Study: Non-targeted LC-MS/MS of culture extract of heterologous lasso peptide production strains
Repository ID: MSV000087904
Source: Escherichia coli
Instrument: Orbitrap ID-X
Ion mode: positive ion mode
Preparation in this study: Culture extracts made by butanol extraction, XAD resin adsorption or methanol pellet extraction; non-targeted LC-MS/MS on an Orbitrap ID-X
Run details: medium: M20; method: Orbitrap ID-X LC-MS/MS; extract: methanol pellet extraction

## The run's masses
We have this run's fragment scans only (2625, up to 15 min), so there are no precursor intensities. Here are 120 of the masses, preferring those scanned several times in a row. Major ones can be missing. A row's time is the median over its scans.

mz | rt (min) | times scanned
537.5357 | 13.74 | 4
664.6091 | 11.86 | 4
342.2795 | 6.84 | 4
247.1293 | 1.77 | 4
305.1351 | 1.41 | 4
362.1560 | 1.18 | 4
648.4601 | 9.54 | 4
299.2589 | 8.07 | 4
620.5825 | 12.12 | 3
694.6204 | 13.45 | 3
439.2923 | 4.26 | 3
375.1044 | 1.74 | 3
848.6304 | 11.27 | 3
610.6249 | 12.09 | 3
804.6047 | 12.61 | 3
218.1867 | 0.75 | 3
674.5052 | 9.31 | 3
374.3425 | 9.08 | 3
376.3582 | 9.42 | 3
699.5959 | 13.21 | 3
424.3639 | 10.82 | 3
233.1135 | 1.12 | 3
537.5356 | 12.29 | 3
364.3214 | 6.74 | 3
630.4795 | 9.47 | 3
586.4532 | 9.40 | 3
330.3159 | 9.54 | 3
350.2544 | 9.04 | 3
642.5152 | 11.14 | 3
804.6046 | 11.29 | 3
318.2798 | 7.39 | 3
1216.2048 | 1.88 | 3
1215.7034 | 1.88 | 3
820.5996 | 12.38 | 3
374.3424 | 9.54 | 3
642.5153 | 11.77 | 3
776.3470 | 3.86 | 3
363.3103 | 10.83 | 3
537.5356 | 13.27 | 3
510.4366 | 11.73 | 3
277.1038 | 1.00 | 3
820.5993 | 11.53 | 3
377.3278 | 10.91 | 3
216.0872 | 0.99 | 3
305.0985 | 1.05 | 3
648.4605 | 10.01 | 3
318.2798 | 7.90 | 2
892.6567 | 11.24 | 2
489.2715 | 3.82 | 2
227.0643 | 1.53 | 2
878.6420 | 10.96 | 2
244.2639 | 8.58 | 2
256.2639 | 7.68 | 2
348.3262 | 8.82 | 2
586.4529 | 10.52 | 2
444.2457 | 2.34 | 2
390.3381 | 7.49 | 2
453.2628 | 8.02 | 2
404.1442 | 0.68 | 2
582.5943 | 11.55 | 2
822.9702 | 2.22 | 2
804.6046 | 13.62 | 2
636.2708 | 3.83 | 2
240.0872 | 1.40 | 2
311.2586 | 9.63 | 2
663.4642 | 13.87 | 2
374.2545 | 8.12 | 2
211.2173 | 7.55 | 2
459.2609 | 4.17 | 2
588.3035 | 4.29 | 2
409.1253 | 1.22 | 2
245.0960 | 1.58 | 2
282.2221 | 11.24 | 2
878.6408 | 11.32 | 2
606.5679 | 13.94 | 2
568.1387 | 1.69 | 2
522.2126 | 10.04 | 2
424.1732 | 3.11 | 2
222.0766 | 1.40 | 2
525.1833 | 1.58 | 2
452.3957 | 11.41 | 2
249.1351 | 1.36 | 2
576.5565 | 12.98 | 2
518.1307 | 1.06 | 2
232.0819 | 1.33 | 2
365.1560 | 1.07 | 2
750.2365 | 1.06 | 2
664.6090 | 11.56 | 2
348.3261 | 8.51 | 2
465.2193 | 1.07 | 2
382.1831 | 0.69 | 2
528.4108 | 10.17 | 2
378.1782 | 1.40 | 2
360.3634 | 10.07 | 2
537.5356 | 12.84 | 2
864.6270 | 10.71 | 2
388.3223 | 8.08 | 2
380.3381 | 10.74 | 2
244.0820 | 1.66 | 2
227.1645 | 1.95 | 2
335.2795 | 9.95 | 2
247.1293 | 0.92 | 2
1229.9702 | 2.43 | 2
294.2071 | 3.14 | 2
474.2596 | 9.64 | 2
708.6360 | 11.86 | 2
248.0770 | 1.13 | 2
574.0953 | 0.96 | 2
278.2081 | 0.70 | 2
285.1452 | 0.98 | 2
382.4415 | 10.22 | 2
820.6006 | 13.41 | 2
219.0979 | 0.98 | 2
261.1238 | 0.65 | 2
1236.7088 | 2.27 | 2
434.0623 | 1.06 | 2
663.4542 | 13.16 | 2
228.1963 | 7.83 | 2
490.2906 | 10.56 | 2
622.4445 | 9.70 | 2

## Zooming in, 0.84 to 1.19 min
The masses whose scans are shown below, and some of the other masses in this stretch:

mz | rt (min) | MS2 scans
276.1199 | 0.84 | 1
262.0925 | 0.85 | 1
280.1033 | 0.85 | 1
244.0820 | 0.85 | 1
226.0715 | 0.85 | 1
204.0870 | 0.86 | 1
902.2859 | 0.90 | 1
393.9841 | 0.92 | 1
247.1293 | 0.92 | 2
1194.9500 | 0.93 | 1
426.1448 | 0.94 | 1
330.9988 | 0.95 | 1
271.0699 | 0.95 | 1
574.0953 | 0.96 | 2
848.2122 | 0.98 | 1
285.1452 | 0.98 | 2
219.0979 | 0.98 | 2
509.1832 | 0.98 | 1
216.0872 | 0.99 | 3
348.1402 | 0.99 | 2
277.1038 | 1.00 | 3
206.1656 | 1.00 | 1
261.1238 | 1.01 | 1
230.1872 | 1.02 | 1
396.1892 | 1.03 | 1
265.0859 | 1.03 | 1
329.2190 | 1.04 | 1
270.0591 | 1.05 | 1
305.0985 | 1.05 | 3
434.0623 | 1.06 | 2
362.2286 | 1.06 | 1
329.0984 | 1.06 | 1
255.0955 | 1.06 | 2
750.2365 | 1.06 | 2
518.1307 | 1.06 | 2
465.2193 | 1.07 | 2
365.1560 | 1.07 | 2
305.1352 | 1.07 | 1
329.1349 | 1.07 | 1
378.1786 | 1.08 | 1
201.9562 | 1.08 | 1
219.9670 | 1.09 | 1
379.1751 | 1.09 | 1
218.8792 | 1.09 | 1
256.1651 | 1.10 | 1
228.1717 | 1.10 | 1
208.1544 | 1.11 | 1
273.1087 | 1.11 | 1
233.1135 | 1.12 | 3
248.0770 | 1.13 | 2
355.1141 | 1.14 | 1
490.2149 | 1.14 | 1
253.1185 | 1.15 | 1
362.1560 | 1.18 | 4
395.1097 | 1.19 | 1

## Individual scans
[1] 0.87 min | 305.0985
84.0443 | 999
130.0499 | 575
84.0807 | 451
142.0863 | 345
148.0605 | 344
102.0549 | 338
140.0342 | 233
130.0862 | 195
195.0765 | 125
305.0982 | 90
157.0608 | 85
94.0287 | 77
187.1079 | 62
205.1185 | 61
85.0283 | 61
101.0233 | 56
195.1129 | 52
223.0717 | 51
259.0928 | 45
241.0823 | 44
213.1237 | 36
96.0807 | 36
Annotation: C11H17N2O8+; most likely C11H16N2O8 as [M+H]+. No structure assigned. (p = 0.94). Class: Carboxylic acids and derivatives.
Peak assignments: 305.0982: precursor; 259.0928: C10H15N2O6+ loss of CH2O2; 241.0823: C10H13N2O5+ loss of CH2O2 + H2O; 223.0717: C10H11N2O4+; 205.1185: C8H17N2O4+ loss of C3O4; 195.0765: C9H11N2O3+; 187.1079: C8H15N2O3+; 157.0608: C6H9N2O3+; 148.0605: C5H10NO4+; 142.0863: C7H12NO2+; 140.0342: C6H6NO3+; 130.0862: C6H12NO2+; 130.0499: C5H8NO3+; 102.0549: C4H8NO2+; 101.0233: C4H5O3+; 94.0287: C5H4NO+; 85.0283: C4H5O2+; 84.0807: C5H10N+; 84.0443: C4H6NO+
Structure candidates for C11H16N2O8 [M+H]+, most likely first: NC(CCC(=O)O)C(=O)C(=O)NC(CCC(=O)O)C(=O)O, p=0.05; O=C(O)CCC(N=CNC(CCC(=O)O)C(=O)O)C(=O)O (in silico), p=0.05; none of these, p=0.90

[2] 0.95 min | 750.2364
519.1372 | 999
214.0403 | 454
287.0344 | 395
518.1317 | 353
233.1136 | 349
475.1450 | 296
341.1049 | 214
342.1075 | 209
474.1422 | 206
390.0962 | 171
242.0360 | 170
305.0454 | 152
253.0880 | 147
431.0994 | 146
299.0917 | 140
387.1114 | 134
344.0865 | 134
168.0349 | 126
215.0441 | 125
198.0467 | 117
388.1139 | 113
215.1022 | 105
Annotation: Ranked ion formulas (unconfirmed): C34H44N3O12S2+, score 0.11.

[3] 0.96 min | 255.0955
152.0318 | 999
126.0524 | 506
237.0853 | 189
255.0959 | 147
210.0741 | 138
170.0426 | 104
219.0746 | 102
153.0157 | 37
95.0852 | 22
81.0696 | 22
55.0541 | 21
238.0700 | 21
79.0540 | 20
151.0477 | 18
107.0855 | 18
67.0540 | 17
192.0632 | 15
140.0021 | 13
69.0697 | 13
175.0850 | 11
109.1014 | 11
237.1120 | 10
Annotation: C9H16N2NaO5+; most likely C9H16N2O5 as [M+Na]+. No structure assigned. (p = 0.96). Class: Carboxylic acids and derivatives.
Peak assignments: 255.0959: precursor; 237.0853: C9H14N2NaO4+ loss of H2O; 210.0741: C8H13NNaO4+ loss of CH3NO; 170.0426: C5H9NNaO4+ loss of C4H7NO; 152.0318: C5H7NNaO3+; 126.0524: C4H9NNaO2+
Structure candidates for C9H16N2O5 [M+Na]+, most likely first: gamma-Glutamyl-2-aminobutyric acid, CCC(NC(=O)CCC(N)C(=O)O)C(=O)O, p=0.19; gamma-Glutamyl-GABA, NC(CCC(=O)NCCCC(=O)O)C(=O)O, p=0.14; none of these, p=0.67

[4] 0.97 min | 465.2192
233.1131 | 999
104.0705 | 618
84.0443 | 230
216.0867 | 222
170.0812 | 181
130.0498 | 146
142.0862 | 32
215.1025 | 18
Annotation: Comes out with scan 3, and the two masses fit one molecule, C9H16N2O5, as [M+Na]+ there and [2M+H]+ here. Likely gamma-Glutamyl-2-aminobutyric acid, CCC(NC(=O)CCC(N)C(=O)O)C(=O)O (C9H16N2O5, [2M+H]+). This ion alone may not settle the call. (p = 0.72).
Peak assignments: 233.1131: C9H17N2O5+; 216.0867: C9H14NO5+; 170.0812: C8H12NO3+; 130.0498: C5H8NO3+; 104.0705: C4H10NO2+; 84.0443: C4H6NO+

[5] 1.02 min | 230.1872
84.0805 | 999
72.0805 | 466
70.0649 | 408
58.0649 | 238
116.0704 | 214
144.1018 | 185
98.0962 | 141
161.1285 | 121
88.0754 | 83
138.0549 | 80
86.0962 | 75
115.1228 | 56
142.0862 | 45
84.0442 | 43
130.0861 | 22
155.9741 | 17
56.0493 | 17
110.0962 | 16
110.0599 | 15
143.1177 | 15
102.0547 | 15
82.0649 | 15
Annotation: Ion formula probably C11H24N3O2+. (p = 0.79).
Peak assignments: 161.1285: C7H17N2O2+ loss of C4H7N; 144.1018: C7H14NO2+ loss of C4H10N2; 142.0862: C7H12NO2+ loss of C4H12N2; 116.0704: C5H10NO2+; 115.1228: C6H15N2+; 98.0962: C6H12N+; 88.0754: C4H10NO+; 86.0962: C5H12N+; 84.0805: C5H10N+; 84.0442: C4H6NO+; 72.0805: C4H10N+; 70.0649: C4H8N+; 58.0649: C3H8N+

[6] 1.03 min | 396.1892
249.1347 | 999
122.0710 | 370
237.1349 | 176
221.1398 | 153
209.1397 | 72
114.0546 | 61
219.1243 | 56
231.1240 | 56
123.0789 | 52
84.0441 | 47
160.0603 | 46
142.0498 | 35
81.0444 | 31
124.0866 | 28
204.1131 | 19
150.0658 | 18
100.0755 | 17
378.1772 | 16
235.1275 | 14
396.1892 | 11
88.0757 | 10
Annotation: Ion formula probably C17H26N5O6+. This ion alone may not settle the call. (p = 0.55).
Peak assignments: 396.1892: precursor; 249.1347: C12H17N4O2+; 237.1349: C11H17N4O2+; 231.1240: C12H15N4O+; 221.1398: C11H17N4O+; 219.1243: C11H15N4O+; 209.1397: C10H17N4O+; 160.0603: C6H10NO4+; 122.0710: C6H8N3+; 114.0546: C5H8NO2+; 84.0441: C4H6NO+

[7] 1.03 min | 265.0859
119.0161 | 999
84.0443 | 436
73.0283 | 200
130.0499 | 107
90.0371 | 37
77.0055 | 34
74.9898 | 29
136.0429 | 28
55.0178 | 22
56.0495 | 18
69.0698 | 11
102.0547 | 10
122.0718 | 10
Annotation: Likely Glutamyl-S-methylcysteine, CSCC(NC(=O)CCC(N)C(=O)O)C(=O)O (C9H16N2O5S, [M+H]+). (p = 0.70). Class: Carboxylic acids and derivatives.
Peak assignments: 130.0499: C5H8NO3+; 119.0161: C4H7O2S+; 84.0443: C4H6NO+; 73.0283: C3H5O2+
Structure candidates for C9H16N2O5S [M+H]+, most likely first: Glutamyl-S-methylcysteine, CSCC(NC(=O)CCC(N)C(=O)O)C(=O)O, p=0.70; none of these, p=0.30

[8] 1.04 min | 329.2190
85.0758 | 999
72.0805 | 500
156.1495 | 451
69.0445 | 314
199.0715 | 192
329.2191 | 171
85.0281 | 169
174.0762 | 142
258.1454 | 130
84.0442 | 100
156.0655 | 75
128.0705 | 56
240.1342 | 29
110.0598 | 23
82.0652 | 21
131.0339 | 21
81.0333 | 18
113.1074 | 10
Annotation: Ion formula probably C15H29N4O4+. (p = 0.64).
Peak assignments: 329.2191: precursor; 258.1454: C11H20N3O4+ loss of C4H9N; 199.0715: C8H11N2O4+; 174.0762: C7H12NO4+; 156.1495: C8H18N3+; 156.0655: C7H10NO3+; 128.0705: C6H10NO2+; 85.0758: C4H9N2+; 85.0281: C4H5O2+; 84.0442: C4H6NO+; 72.0805: C4H10N+; 69.0445: C3H5N2+

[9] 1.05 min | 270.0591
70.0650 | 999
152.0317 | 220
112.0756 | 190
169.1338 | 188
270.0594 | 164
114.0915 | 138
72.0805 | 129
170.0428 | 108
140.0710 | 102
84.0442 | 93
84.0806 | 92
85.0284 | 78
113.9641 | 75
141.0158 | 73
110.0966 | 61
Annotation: Ion formula probably C9H13NNaO7+. This ion alone may not settle the call. (p = 0.87).
Peak assignments: 270.0594: precursor; 170.0428: C5H9NNaO4+; 152.0317: C5H7NNaO3+; 141.0158: C4H6NaO4+; 140.0710: C7H10NO2+; 114.0915: C6H12NO+; 112.0756: C6H10NO+; 85.0284: C4H5O2+; 84.0806: C5H10N+; 84.0442: C4H6NO+; 72.0805: C4H10N+; 70.0650: C4H8N+

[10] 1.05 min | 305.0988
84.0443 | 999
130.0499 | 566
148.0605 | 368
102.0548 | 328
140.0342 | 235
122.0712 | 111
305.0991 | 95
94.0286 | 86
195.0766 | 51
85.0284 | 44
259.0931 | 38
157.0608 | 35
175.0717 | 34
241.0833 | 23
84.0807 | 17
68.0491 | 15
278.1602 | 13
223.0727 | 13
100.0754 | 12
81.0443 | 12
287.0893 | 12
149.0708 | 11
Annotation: C11H17N2O8+; most likely C11H16N2O8 as [M+H]+. No structure assigned. (p = 0.97). Class: Carboxylic acids and derivatives.
Peak assignments: 305.0991: precursor; 195.0766: C9H11N2O3+; 148.0605: C5H10NO4+; 140.0342: C6H6NO3+; 130.0499: C5H8NO3+; 102.0548: C4H8NO2+; 94.0286: C5H4NO+; 85.0284: C4H5O2+; 84.0443: C4H6NO+
Structure candidates for C11H16N2O8 [M+H]+, most likely first: NC(CCC(=O)O)C(=O)C(=O)NC(CCC(=O)O)C(=O)O, p=0.05; O=C(O)CCC(N=CNC(CCC(=O)O)C(=O)O)C(=O)O (in silico), p=0.05; none of these, p=0.90

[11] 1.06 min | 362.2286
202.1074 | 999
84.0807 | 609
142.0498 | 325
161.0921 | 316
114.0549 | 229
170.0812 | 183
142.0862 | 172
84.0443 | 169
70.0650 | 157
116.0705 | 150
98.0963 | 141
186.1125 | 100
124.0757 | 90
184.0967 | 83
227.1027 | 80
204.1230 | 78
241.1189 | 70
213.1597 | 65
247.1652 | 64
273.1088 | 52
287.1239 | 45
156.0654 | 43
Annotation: Low-mass fragments fit 170.0812 C8H12NO3+, 161.0921 C6H13N2O3+, 142.0862 C7H12NO2+, 142.0498 C6H8NO3+, 124.0757 C7H10NO+, 116.0705 C5H10NO2+, 114.0549 C5H8NO2+, 98.0963 C6H12N+, 84.0807 C5H10N+, 84.0443 C4H6NO+, 70.0650 C4H8N+. Commonly read as 84.0807 (lysine or pipecolate immonium), 84.0443 (glutamate or glutamine fragment), 70.0650 (proline immonium), though other structures fit.

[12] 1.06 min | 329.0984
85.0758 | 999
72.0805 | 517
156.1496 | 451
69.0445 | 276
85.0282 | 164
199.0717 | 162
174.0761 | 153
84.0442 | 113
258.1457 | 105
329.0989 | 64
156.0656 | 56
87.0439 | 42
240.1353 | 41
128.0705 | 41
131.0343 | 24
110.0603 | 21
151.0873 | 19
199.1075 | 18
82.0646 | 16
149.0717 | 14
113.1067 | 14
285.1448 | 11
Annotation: Ion formula probably C13H17N2O8+. (p = 0.51).
Peak assignments: 329.0989: precursor; 199.0717: C8H11N2O4+; 174.0761: C7H12NO4+; 156.0656: C7H10NO3+; 128.0705: C6H10NO2+; 87.0439: C4H7O2+; 85.0758: C4H9N2+; 85.0282: C4H5O2+; 84.0442: C4H6NO+; 72.0805: C4H10N+; 69.0445: C3H5N2+

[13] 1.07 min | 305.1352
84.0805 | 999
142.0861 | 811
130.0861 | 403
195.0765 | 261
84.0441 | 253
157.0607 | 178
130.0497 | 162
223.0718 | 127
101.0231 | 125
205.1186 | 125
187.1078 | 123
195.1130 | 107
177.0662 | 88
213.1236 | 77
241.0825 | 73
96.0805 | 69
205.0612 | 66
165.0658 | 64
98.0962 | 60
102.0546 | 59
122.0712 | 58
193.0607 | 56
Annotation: C12H21N2O7+; most likely C12H20N2O7 as [M+H]+. No structure assigned. (p = 1.00).
Peak assignments: 241.0825: C10H13N2O5+; 223.0718: C10H11N2O4+; 213.1236: C10H17N2O3+ loss of C2H4O4; 205.1186: C8H17N2O4+; 205.0612: C10H9N2O3+; 195.1130: C10H15N2O2+; 195.0765: C9H11N2O3+; 193.0607: C9H9N2O3+; 187.1078: C8H15N2O3+; 177.0662: C9H9N2O2+; 165.0658: C8H9N2O2+; 157.0607: C6H9N2O3+; 142.0861: C7H12NO2+; 130.0861: C6H12NO2+; 130.0497: C5H8NO3+; 102.0546: C4H8NO2+; 101.0231: C4H5O3+; 98.0962: C6H12N+; 96.0805: C6H10N+; 84.0805: C5H10N+; 84.0441: C4H6NO+

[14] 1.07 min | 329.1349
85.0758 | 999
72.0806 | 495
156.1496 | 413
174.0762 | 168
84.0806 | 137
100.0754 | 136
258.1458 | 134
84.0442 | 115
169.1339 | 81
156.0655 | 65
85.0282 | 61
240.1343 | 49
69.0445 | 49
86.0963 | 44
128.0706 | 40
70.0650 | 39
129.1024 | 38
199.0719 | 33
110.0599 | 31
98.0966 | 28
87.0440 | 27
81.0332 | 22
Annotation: Low-mass fragments fit 169.1339 C9H17N2O+, 156.0655 C7H10NO3+, 100.0754 C5H10NO+, 85.0758 C4H9N2+, 85.0282 C4H5O2+, 84.0806 C5H10N+, 84.0442 C4H6NO+, 72.0806 C4H10N+.

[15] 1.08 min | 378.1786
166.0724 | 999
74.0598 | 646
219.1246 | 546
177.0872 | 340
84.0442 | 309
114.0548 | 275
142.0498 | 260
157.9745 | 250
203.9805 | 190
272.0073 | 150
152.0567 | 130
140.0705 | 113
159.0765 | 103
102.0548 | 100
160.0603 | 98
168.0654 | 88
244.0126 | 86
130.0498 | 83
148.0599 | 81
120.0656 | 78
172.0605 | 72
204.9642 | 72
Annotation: Low-mass fragments fit 172.0605 C7H10NO4+, 168.0654 C8H10NO3+, 166.0724 C6H8N5O+, 160.0603 C6H10NO4+, 159.0765 C6H11N2O3+, 142.0498 C6H8NO3+, 140.0705 C7H10NO2+, 130.0498 C5H8NO3+, 120.0656 C4H10NO3+, 114.0548 C5H8NO2+, 102.0548 C4H8NO2+, 84.0442 C4H6NO+, 74.0598 C3H8NO+. Commonly read as 84.0442 (glutamate or glutamine fragment), though other structures fit.

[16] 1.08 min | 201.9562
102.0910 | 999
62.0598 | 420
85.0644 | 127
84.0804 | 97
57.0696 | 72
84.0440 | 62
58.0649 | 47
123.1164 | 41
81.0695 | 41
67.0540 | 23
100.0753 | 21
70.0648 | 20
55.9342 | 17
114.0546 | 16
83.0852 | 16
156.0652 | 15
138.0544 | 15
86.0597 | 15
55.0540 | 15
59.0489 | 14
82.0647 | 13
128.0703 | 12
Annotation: Reads as inorganic or metal-containing ion. This scan alone may not settle the call. (p = 0.78)

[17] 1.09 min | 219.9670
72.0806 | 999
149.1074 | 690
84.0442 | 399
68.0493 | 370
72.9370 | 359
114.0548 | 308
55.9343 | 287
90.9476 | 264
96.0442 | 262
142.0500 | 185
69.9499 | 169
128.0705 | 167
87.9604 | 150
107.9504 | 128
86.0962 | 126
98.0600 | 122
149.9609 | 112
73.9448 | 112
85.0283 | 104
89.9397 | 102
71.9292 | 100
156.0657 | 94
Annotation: Reads as inorganic or metal-containing ion. This scan alone may not settle the call. (p = 0.78)

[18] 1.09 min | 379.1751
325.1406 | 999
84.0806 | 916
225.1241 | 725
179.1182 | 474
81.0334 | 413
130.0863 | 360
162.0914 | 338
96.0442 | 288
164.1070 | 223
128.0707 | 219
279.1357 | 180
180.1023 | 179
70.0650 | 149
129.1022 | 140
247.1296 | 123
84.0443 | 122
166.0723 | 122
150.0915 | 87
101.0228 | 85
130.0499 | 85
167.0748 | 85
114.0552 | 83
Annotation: Low-mass fragments fit 166.0723 C6H8N5O+, 164.1070 C10H14NO+, 150.0915 C9H12NO+, 130.0863 C6H12NO2+, 130.0499 C5H8NO3+, 129.1022 C6H13N2O+, 128.0707 C6H10NO2+, 114.0552 C5H8NO2+, 101.0228 C4H5O3+, 96.0442 C5H6NO+, 84.0806 C5H10N+, 84.0443 C4H6NO+, 81.0334 C5H5O+, 70.0650 C4H8N+. Commonly read as 84.0806 (lysine or pipecolate immonium), though other structures fit.

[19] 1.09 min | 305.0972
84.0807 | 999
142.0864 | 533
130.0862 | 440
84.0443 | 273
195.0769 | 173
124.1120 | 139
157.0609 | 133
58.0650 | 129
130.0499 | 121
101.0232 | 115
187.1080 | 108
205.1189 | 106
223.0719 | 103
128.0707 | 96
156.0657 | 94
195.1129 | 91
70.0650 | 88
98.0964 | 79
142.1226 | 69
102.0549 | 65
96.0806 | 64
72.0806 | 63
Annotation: C11H17N2O8+; most likely C11H16N2O8 as [M+H]+. No structure assigned. (p = 0.83). Class: Carboxylic acids and derivatives. This scan alone may not settle the call.
Peak assignments: 223.0719: C10H11N2O4+; 205.1189: C8H17N2O4+ loss of C3O4; 195.0769: C9H11N2O3+; 187.1080: C8H15N2O3+; 157.0609: C6H9N2O3+; 156.0657: C7H10NO3+; 142.1226: C8H16NO+; 142.0864: C7H12NO2+; 130.0862: C6H12NO2+; 130.0499: C5H8NO3+; 128.0707: C6H10NO2+; 124.1120: C8H14N+; 102.0549: C4H8NO2+; 101.0232: C4H5O3+; 98.0964: C6H12N+; 96.0806: C6H10N+; 84.0807: C5H10N+; 84.0443: C4H6NO+; 72.0806: C4H10N+; 70.0650: C4H8N+; 58.0650: C3H8N+

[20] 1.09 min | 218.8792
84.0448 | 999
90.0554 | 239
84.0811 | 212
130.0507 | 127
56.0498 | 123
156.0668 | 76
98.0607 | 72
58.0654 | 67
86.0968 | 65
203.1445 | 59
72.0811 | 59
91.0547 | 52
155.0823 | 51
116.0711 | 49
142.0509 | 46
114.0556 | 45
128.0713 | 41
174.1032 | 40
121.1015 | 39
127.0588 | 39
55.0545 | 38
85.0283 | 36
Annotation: No confident match or formula.

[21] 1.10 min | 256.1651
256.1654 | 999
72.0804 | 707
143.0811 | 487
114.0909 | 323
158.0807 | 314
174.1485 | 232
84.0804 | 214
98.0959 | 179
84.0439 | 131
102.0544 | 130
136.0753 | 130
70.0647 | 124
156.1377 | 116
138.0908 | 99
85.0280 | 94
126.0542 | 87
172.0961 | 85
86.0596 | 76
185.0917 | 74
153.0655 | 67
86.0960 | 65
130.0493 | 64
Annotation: Ion formula probably C12H22N3O3+. This scan alone may not settle the call. (p = 0.64).
Peak assignments: 256.1654: precursor; 185.0917: C8H13N2O3+ loss of C4H9N; 174.1485: C9H20NO2+ loss of C3H2N2O; 172.0961: C8H14NO3+ loss of C4H8N2; 158.0807: C7H12NO3+ loss of C5H10N2; 156.1377: C9H18NO+; 153.0655: C7H9N2O2+; 143.0811: C6H11N2O2+; 138.0908: C8H12NO+; 136.0753: C8H10NO+; 130.0493: C5H8NO3+; 126.0542: C6H8NO2+; 114.0909: C6H12NO+; 102.0544: C4H8NO2+; 98.0959: C6H12N+; 86.0960: C5H12N+; 86.0596: C4H8NO+; 85.0280: C4H5O2+; 84.0804: C5H10N+; 84.0439: C4H6NO+; 72.0804: C4H10N+; 70.0647: C4H8N+

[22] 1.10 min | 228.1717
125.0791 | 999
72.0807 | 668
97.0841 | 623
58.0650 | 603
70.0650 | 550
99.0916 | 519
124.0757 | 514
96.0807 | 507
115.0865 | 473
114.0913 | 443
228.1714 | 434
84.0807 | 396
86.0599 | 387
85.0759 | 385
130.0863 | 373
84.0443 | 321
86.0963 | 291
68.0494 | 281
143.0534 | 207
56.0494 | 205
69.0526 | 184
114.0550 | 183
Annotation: Ion formula probably C11H22N3O2+. This scan alone may not settle the call. (p = 0.81).
Peak assignments: 228.1714: precursor; 130.0863: C6H12NO2+ loss of C5H10N2; 124.0757: C7H10NO+; 115.0865: C5H11N2O+; 114.0913: C6H12NO+; 114.0550: C5H8NO2+; 99.0916: C5H11N2+; 96.0807: C6H10N+; 86.0963: C5H12N+; 86.0599: C4H8NO+; 85.0759: C4H9N2+; 84.0807: C5H10N+; 84.0443: C4H6NO+; 72.0807: C4H10N+; 70.0650: C4H8N+; 68.0494: C4H6N+; 58.0650: C3H8N+; 56.0494: C3H6N+

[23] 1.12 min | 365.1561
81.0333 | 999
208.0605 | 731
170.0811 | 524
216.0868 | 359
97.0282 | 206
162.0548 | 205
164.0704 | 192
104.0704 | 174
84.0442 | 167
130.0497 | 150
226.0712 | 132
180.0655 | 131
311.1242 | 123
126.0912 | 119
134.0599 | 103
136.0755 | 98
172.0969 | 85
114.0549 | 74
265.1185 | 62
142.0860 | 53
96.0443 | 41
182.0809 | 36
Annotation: C14H25N2O9+; most likely C14H24N2O9 as [M+H]+. No structure assigned. (p = 0.78).
Peak assignments: 311.1242: C14H19N2O6+ loss of 3 H2O; 265.1185: C13H17N2O4+; 216.0868: C9H14NO5+; 180.0655: C9H10NO3+; 172.0969: C8H14NO3+; 170.0811: C8H12NO3+; 164.0704: C9H10NO2+; 162.0548: C9H8NO2+; 142.0860: C7H12NO2+; 136.0755: C8H10NO+; 134.0599: C8H8NO+; 130.0497: C5H8NO3+; 126.0912: C7H12NO+; 114.0549: C5H8NO2+; 104.0704: C4H10NO2+; 97.0282: C5H5O2+; 96.0443: C5H6NO+; 84.0442: C4H6NO+; 81.0333: C5H5O+

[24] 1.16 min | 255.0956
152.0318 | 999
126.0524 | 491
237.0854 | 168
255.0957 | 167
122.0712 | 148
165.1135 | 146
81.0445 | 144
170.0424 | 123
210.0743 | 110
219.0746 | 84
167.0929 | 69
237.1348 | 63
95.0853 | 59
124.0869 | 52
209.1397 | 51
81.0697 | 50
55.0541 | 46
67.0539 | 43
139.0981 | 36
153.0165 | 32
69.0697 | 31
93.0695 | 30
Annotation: Appears at about the same time as scan 4, and together they fit one molecule, C9H16N2O5, as [2M+H]+ there and [M+Na]+ here. The ion is then C9H16N2NaO5+.
Peak assignments: 255.0957: precursor; 237.0854: C9H14N2NaO4+ loss of H2O; 210.0743: C8H13NNaO4+ loss of CH3NO; 170.0424: C5H9NNaO4+ loss of C4H7NO; 152.0318: C5H7NNaO3+; 126.0524: C4H9NNaO2+; 95.0853: C7H11+; 81.0697: C6H9+; 81.0445: C4H5N2+; 67.0539: C5H7+; 55.0541: C4H7+
Structure candidates for C9H16N2O5 [M+Na]+, most likely first: gamma-Glutamyl-2-aminobutyric acid, CCC(NC(=O)CCC(N)C(=O)O)C(=O)O, p=0.19; gamma-Glutamyl-GABA, NC(CCC(=O)NCCCC(=O)O)C(=O)O, p=0.14; none of these, p=0.67

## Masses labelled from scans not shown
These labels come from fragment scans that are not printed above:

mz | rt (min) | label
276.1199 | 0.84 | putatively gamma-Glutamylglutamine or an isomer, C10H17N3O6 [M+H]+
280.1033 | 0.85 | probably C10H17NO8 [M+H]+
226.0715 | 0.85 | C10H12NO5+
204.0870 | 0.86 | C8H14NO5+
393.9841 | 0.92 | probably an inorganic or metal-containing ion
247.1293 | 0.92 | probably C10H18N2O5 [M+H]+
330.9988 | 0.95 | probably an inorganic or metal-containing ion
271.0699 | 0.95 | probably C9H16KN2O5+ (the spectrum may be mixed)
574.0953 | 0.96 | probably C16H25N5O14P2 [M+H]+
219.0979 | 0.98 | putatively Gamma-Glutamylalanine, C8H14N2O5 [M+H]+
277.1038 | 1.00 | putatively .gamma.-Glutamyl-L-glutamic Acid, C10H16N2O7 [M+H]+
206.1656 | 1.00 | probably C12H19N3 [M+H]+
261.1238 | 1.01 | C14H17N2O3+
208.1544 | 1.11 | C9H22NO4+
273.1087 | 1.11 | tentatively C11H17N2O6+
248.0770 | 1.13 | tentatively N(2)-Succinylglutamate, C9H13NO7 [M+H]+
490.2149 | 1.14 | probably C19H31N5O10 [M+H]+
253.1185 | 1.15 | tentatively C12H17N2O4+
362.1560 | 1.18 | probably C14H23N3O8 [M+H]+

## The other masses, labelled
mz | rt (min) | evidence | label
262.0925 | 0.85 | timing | probably [M+H-H2O]+ of the molecule that gives 280.1033 (C10H17NO8)
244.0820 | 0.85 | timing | probably [M+H-2H2O]+ of the molecule that gives 280.1033 (C10H17NO8)
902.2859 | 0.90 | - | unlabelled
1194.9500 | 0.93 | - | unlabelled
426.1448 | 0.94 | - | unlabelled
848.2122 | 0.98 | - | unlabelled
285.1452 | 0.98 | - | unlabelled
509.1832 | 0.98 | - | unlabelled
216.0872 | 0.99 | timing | probably [M+H-NH3]+ of the molecule that gives 465.2193 (likely gamma-Glutamyl-2-aminobutyric acid)
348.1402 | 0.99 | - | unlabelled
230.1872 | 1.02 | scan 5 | tentatively C11H24N3O2+
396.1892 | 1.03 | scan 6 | tentatively C17H26N5O6+
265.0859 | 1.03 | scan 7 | likely Glutamyl-S-methylcysteine, C9H16N2O5S [M+H]+
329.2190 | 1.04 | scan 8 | tentatively C15H29N4O4+
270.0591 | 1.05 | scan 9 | tentatively C9H13NNaO7+
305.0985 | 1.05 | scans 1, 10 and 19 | probably C11H16N2O8 [M+H]+
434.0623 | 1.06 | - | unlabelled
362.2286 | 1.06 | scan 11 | unlabelled
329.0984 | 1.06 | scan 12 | tentatively C13H17N2O8+
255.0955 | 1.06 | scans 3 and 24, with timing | probably [M+Na]+ of the molecule that gives 465.2193 (likely gamma-Glutamyl-2-aminobutyric acid)
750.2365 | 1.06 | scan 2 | unlabelled
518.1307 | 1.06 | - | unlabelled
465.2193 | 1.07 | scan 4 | likely gamma-Glutamyl-2-aminobutyric acid, C9H16N2O5 [2M+H]+
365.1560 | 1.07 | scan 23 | probably C14H24N2O9 [M+H]+
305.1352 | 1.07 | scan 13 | probably C12H20N2O7 [M+H]+
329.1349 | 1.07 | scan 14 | unlabelled
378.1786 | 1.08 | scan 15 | unlabelled
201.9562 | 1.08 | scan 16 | probably an inorganic or metal-containing ion
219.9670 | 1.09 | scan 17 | probably an inorganic or metal-containing ion
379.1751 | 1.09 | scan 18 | unlabelled
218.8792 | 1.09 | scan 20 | unlabelled
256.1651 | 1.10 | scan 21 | tentatively C12H22N3O3+
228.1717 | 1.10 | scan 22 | tentatively C11H22N3O2+
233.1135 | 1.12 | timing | probably [M+H]+ of the molecule that gives 465.2193 (likely gamma-Glutamyl-2-aminobutyric acid)
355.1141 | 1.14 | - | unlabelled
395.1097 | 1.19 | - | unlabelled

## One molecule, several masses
- At 0.85 min, 3 masses probably come from one molecule, C10H17NO8: 280.1033 [M+H]+, 262.0925 [M+H-H2O]+ and 244.0820 [M+H-2H2O]+.
- At 1.07 min, 4 masses probably come from one molecule, likely gamma-Glutamyl-2-aminobutyric acid (C9H16N2O5): 465.2193 [2M+H]+, 233.1135 [M+H]+, 255.0955 [M+Na]+ and 216.0872 [M+H-NH3]+.